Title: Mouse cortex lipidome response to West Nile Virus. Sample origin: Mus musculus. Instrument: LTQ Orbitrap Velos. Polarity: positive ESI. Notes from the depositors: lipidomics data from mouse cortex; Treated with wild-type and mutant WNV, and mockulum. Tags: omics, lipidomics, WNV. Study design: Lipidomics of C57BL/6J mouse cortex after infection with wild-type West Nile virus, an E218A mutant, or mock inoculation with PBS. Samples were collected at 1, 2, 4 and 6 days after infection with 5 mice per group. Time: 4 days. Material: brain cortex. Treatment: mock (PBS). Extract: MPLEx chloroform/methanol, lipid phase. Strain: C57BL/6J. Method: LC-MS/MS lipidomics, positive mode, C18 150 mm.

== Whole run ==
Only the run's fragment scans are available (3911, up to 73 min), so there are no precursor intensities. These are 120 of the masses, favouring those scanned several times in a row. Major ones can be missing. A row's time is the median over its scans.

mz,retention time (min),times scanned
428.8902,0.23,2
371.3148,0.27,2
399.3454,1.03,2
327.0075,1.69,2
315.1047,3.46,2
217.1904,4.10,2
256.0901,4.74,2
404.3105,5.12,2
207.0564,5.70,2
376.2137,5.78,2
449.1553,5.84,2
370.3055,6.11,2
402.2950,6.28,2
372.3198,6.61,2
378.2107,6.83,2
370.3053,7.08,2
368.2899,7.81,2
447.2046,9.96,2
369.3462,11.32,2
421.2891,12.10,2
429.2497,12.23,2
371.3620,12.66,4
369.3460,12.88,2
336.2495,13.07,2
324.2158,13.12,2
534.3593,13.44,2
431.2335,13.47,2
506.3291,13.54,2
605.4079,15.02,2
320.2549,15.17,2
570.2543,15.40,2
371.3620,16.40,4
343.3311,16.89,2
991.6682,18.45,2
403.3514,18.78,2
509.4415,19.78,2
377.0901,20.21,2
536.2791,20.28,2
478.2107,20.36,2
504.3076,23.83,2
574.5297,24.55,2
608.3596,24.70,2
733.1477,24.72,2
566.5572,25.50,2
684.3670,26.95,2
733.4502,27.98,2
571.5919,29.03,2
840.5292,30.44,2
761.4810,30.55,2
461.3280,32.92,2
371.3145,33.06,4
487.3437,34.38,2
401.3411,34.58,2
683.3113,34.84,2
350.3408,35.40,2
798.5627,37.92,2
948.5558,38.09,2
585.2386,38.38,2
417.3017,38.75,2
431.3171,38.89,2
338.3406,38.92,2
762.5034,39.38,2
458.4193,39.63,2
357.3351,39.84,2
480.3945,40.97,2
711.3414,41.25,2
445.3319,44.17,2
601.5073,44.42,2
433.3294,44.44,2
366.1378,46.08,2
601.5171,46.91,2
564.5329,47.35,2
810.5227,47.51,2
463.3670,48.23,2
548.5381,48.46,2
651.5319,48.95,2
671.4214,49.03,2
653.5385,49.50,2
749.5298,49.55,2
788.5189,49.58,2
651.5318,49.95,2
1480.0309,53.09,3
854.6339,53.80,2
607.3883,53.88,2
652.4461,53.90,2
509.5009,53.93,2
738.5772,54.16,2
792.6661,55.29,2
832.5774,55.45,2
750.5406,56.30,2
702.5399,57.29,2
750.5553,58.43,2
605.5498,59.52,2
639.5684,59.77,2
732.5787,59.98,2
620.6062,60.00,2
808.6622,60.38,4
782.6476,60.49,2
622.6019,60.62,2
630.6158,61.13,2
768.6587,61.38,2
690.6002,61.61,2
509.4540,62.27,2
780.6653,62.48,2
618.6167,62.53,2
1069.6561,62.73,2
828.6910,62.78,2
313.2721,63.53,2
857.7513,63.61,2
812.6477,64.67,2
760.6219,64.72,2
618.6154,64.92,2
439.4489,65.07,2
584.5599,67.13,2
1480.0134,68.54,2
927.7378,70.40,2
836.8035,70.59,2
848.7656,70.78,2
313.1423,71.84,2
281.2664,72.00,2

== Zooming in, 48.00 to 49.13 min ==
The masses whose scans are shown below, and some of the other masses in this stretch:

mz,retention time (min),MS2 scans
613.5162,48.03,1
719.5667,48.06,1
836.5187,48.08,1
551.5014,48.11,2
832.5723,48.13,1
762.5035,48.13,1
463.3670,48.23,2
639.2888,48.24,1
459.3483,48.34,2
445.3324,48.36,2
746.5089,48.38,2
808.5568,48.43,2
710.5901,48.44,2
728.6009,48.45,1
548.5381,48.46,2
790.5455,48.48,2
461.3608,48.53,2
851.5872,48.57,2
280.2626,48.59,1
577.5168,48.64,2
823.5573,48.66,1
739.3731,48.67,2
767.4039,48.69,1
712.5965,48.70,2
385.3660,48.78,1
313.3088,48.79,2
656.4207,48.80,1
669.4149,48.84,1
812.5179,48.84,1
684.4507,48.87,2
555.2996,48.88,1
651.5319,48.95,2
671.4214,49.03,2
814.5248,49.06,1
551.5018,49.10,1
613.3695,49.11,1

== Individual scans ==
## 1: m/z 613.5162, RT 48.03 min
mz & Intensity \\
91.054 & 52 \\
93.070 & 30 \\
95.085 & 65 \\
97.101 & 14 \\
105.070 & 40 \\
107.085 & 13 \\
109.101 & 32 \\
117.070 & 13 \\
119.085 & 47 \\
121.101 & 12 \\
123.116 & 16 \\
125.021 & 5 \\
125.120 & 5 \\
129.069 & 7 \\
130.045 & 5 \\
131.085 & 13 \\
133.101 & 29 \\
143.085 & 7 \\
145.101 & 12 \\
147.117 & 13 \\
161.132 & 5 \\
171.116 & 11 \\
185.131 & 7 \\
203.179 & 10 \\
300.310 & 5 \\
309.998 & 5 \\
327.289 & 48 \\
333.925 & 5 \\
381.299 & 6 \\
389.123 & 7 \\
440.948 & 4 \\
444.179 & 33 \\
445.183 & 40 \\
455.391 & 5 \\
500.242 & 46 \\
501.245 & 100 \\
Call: Tentative composition C40H69O4+. (p = 0.80).
Peak assignments: 91.054: C7H7+ | 93.070: C7H9+ | 95.085: C7H11+ | 97.101: C7H13+ | 105.070: C8H9+ | 107.085: C8H11+ | 109.101: C8H13+ | 117.070: C9H9+ | 119.085: C9H11+ | 121.101: C9H13+ | 123.116: C9H15+ | 129.069: C10H9+ | 131.085: C10H11+ | 133.101: C10H13+ | 143.085: C11H11+ | 145.101: C11H13+ | 147.117: C11H15+ | 161.132: C12H17+ | 171.116: C13H15+ | 203.179: C15H23+ | 327.289: C20H39O3+ | 381.299: C23H41O4+

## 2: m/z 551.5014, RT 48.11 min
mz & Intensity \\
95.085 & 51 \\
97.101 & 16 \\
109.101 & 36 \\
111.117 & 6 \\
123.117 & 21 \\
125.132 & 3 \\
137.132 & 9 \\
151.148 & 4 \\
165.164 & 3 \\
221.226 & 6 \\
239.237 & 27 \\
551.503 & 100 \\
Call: Ion formula C35H67O4+; adduct and structure open. (p = 1.00).
Peak assignments: 95.085: C7H11+ | 97.101: C7H13+ | 109.101: C8H13+ | 111.117: C8H15+ | 123.117: C9H15+ | 125.132: C9H17+ | 137.132: C10H17+ | 151.148: C11H19+ | 165.164: C12H21+ | 221.226: C16H29+ | 239.237: C16H31O+ | 551.503: C35H67O4+ (precursor)

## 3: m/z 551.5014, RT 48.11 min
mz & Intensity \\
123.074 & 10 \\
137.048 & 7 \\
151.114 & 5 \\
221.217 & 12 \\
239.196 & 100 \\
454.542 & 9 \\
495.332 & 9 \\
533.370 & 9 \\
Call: Ion formula C35H67O4+; adduct and structure open. This scan alone may not settle the call.

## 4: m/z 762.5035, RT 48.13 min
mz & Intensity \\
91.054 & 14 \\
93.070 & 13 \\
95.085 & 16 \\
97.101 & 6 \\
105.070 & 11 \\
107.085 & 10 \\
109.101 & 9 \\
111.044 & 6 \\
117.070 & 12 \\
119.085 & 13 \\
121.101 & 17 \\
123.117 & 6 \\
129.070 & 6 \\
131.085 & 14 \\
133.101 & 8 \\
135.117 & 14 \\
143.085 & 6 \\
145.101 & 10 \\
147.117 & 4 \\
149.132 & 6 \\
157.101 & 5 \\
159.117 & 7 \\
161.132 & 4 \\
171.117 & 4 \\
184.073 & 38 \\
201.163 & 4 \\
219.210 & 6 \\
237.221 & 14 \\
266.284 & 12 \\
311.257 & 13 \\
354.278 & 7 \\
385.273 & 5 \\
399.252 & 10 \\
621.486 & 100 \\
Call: Ion formula C43H73NO8P+; adduct and structure open. (p = 1.00).
Peak assignments: 91.054: C7H7+ | 93.070: C7H9+ | 95.085: C7H11+ | 97.101: C7H13+ | 105.070: C8H9+ | 107.085: C8H11+ | 109.101: C8H13+ | 111.044: C6H7O2+ | 117.070: C9H9+ | 119.085: C9H11+ | 121.101: C9H13+ | 123.117: C9H15+ | 129.070: C10H9+ | 131.085: C10H11+ | 133.101: C10H13+ | 135.117: C10H15+ | 143.085: C11H11+ | 145.101: C11H13+ | 147.117: C11H15+ | 149.132: C11H17+ | 157.101: C12H13+ | 159.117: C12H15+ | 161.132: C12H17+ | 171.117: C13H15+ | 184.073: C5H15NO4P+ | 201.163: C15H21+ | 219.210: C16H27+ | 237.221: C16H29O+ | 266.284: C18H36N+ | 311.257: C19H35O3+ | 385.273: C25H37O3+ | 399.252: C25H35O4+ | 621.486: C41H65O4+

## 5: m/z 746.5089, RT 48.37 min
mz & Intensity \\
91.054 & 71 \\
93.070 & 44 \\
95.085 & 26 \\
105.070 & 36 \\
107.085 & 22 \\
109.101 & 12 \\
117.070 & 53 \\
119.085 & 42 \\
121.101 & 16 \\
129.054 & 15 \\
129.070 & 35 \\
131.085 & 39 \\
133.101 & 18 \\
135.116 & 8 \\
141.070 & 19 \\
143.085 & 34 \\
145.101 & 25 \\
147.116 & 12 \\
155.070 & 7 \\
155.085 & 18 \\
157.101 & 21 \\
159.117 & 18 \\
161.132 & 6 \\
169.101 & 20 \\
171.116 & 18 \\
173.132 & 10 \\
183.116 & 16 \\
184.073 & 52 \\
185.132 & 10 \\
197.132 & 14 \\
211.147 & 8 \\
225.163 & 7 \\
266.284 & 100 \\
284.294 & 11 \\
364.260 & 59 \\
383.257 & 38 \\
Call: Tentative composition C43H73NO7P+. (p = 0.68).
Peak assignments: 91.054: C7H7+ | 93.070: C7H9+ | 95.085: C7H11+ | 105.070: C8H9+ | 107.085: C8H11+ | 109.101: C8H13+ | 117.070: C9H9+ | 119.085: C9H11+ | 121.101: C9H13+ | 129.054: C6H9O3+ | 129.070: C10H9+ | 131.085: C10H11+ | 133.101: C10H13+ | 135.116: C10H15+ | 141.070: C11H9+ | 143.085: C11H11+ | 145.101: C11H13+ | 147.116: C11H15+ | 155.070: C8H11O3+ | 155.085: C12H11+ | 157.101: C12H13+ | 159.117: C12H15+ | 161.132: C12H17+ | 169.101: C13H13+ | 171.116: C13H15+ | 173.132: C13H17+ | 183.116: C14H15+ | 184.073: C5H15NO4P+ | 185.132: C14H17+ | 197.132: C15H17+ | 211.147: C16H19+ | 225.163: C17H21+ | 266.284: C18H36N+ | 284.294: C18H38NO+ | 364.260: C18H39NO4P+

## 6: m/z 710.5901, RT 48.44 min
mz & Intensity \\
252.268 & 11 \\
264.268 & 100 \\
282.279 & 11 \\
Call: Ion formula C42H80NO7+; adduct and structure open. (p = 1.00). Class: Sphingolipids.
Peak assignments: 252.268: C17H34N+ | 264.268: C18H34N+ | 282.279: C18H36NO+

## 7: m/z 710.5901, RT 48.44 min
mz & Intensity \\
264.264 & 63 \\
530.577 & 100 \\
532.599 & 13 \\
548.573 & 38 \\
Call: Likely formula C42H81NO8 ([M+H-H2O]+, ion C42H80NO7+). This scan alone may not settle the call. (p = 0.92).
Peak assignments: 548.573: C37H74NO+

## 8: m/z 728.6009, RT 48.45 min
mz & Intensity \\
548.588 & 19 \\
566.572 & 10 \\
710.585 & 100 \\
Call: Tentative composition C42H82NO8+.

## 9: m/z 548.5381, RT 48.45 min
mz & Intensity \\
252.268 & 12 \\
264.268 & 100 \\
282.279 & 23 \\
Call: Level 3: Cer 18:1;O2/18:0 | C36H71NO3 | [M+H-H2O]+.
Peak assignments: 252.268: C17H34N+ | 264.268: C18H34N+ | 282.279: C18H36NO+

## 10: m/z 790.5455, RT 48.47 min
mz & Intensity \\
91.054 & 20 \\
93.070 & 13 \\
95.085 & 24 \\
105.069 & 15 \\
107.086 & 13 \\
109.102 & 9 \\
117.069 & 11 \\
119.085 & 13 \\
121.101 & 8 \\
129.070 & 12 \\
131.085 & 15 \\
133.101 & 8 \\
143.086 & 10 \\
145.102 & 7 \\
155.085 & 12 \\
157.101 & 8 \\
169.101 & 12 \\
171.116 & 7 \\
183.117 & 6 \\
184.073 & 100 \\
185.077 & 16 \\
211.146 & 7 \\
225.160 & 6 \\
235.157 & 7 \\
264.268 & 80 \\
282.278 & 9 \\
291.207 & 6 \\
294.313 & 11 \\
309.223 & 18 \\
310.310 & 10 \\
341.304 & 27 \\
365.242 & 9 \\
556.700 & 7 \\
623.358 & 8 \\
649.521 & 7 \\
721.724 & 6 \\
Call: Small ions: 171.116 C13H15+, 169.101 C13H13+, 157.101 C12H13+, 155.085 C12H11+, 143.086 C11H11+, 133.101 C10H13+, 131.085 C10H11+, 129.070 C10H9+, 121.101 C9H13+, 119.085 C9H11+, 117.069 C9H9+, 109.102 C8H13+, 107.086 C8H11+, 105.069 C8H9+, 95.085 C7H11+, 93.070 C7H9+, 91.054 C7H7+.

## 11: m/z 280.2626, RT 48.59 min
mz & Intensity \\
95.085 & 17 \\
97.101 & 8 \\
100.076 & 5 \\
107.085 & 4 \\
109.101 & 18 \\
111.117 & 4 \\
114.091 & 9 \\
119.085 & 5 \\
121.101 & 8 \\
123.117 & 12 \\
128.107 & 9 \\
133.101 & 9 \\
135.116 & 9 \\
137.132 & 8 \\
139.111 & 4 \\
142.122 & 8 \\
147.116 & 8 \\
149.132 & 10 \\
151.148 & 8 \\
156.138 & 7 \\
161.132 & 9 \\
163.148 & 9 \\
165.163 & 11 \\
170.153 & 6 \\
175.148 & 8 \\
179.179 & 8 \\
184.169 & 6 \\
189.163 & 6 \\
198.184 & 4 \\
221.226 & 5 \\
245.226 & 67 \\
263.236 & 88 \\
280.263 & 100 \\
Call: Probably FA 18:2 amide, C18H33NO, as [M+H]+. (p = 0.74).
Peak assignments: 95.085: C7H11+ | 97.101: C7H13+ | 100.076: C5H10NO+ | 107.085: C8H11+ | 109.101: C8H13+ | 111.117: C8H15+ | 114.091: C6H12NO+ | 119.085: C9H11+ | 121.101: C9H13+ | 123.117: C9H15+ | 128.107: C7H14NO+ | 133.101: C10H13+ | 135.116: C10H15+ | 137.132: C10H17+ | 139.111: C9H15O+ | 142.122: C8H16NO+ | 147.116: C11H15+ | 149.132: C11H17+ | 151.148: C11H19+ | 156.138: C9H18NO+ | 163.148: C12H19+ | 165.163: C12H21+ | 170.153: C10H20NO+ | 179.179: C13H23+ | 184.169: C11H22NO+ loss of C7H12 | 198.184: C12H24NO+ loss of C6H10 | 221.226: C16H29+ loss of C2H5NO | 245.226: C18H29+ loss of H2O + NH3 | 263.236: C18H31O+ loss of NH3 | 280.263: C18H34NO+ (precursor)

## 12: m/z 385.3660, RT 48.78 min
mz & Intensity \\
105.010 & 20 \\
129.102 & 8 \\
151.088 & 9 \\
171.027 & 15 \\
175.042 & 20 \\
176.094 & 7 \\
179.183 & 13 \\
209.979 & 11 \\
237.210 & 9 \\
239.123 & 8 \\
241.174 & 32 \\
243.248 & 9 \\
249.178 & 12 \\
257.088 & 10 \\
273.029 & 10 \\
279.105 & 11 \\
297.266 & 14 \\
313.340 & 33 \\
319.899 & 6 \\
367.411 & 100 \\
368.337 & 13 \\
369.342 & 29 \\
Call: Tentative composition C24H49O3+. This ion alone may not settle the call. Much of the strong signal is not assigned to this ion.

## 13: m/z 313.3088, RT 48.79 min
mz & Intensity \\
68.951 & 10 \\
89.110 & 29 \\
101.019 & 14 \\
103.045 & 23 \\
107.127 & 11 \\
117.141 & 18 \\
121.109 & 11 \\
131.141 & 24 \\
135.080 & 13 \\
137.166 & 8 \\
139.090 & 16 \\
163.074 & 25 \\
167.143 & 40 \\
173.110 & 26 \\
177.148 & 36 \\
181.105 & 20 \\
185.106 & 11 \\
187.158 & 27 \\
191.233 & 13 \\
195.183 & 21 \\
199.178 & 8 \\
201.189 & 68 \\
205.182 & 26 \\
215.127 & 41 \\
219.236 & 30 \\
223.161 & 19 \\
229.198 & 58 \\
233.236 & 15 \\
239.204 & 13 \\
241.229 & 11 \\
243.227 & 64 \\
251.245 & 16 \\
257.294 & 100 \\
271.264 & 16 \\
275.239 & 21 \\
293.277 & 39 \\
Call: Ion formula C20H41O2+; adduct and structure open. This scan alone may not settle the call.

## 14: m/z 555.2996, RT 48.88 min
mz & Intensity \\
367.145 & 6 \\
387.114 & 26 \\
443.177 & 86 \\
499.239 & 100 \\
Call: Likely formula C36H43O3P ([M+H]+, ion C36H44O3P+). (p = 0.86).
Peak assignments: 367.145: C22H24O3P+ | 387.114: C24H20O3P+ | 443.177: C28H28O3P+ | 499.239: C32H36O3P+ loss of C4H8

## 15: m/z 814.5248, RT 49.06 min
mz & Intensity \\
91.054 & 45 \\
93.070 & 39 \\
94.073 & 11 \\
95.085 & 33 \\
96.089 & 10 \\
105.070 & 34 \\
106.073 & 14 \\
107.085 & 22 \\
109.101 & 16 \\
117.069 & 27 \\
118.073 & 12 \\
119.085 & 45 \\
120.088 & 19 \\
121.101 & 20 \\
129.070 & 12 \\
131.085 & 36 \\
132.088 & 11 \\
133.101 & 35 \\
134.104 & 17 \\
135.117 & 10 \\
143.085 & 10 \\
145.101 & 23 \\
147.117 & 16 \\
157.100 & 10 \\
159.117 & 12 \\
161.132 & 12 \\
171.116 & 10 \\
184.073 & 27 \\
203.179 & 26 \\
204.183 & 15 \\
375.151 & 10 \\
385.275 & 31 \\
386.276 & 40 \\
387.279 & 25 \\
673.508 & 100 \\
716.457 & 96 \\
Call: Losses from the precursor: C2H8NO4P to 673.508. Small ions: 171.116 C13H15+, 161.132 C12H17+, 159.117 C12H15+, 157.100 C12H13+, 147.117 C11H15+, 145.101 C11H13+, 143.085 C11H11+, 135.117 C10H15+, 133.101 C10H13+, 131.085 C10H11+, 129.070 C10H9+, 121.101 C9H13+, 119.085 C9H11+, 117.069 C9H9+, 109.101 C8H13+, 107.085 C8H11+, 105.070 C8H9+, 95.085 C7H11+, 93.070 C7H9+, 91.054 C7H7+.

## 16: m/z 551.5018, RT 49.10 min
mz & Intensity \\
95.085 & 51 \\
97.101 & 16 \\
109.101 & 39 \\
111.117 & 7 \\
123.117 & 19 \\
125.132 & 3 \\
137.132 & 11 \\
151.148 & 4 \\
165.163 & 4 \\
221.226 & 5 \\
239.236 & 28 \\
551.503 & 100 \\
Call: Ion formula C35H67O4+; adduct and structure open. (p = 1.00). Class: Glycerolipids.
Peak assignments: 95.085: C7H11+ | 97.101: C7H13+ | 109.101: C8H13+ | 111.117: C8H15+ | 123.117: C9H15+ | 125.132: C9H17+ | 137.132: C10H17+ | 151.148: C11H19+ | 165.163: C12H21+ | 221.226: C16H29+ | 239.236: C16H31O+ | 551.503: C35H67O4+ (precursor)

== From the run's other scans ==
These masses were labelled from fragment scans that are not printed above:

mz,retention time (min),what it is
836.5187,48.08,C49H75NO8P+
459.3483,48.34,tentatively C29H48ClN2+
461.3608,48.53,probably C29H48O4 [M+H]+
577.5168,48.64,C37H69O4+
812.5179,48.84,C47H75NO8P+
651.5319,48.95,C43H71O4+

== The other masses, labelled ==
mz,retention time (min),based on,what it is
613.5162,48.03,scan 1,tentatively C40H69O4+
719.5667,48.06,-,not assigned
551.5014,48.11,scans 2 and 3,C35H67O4+
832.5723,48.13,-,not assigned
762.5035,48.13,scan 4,C43H73NO8P+
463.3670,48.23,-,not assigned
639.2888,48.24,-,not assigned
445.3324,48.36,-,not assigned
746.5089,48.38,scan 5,tentatively C43H73NO7P+
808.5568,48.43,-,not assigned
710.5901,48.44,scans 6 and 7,probably C42H81NO8 [M+H-H2O]+
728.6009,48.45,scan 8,tentatively C42H82NO8+
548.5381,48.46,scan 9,"Cer 18:1;O2/18:0, C36H71NO3 [M+H-H2O]+"
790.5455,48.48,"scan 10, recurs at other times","not assigned (perhaps background, or a peak's tail)"
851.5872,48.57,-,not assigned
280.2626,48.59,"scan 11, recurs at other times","likely FA 18:2 amide, C18H33NO [M+H]+ (perhaps background, or a peak's tail)"
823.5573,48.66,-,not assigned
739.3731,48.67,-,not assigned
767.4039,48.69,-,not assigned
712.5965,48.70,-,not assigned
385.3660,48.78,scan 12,tentatively C24H49O3+ (the spectrum may be mixed)
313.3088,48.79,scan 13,probably C20H41O2+
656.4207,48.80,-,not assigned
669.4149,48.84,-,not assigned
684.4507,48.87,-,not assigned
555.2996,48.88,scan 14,probably C36H43O3P [M+H]+
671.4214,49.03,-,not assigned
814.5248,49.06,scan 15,not assigned
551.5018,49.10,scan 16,C35H67O4+
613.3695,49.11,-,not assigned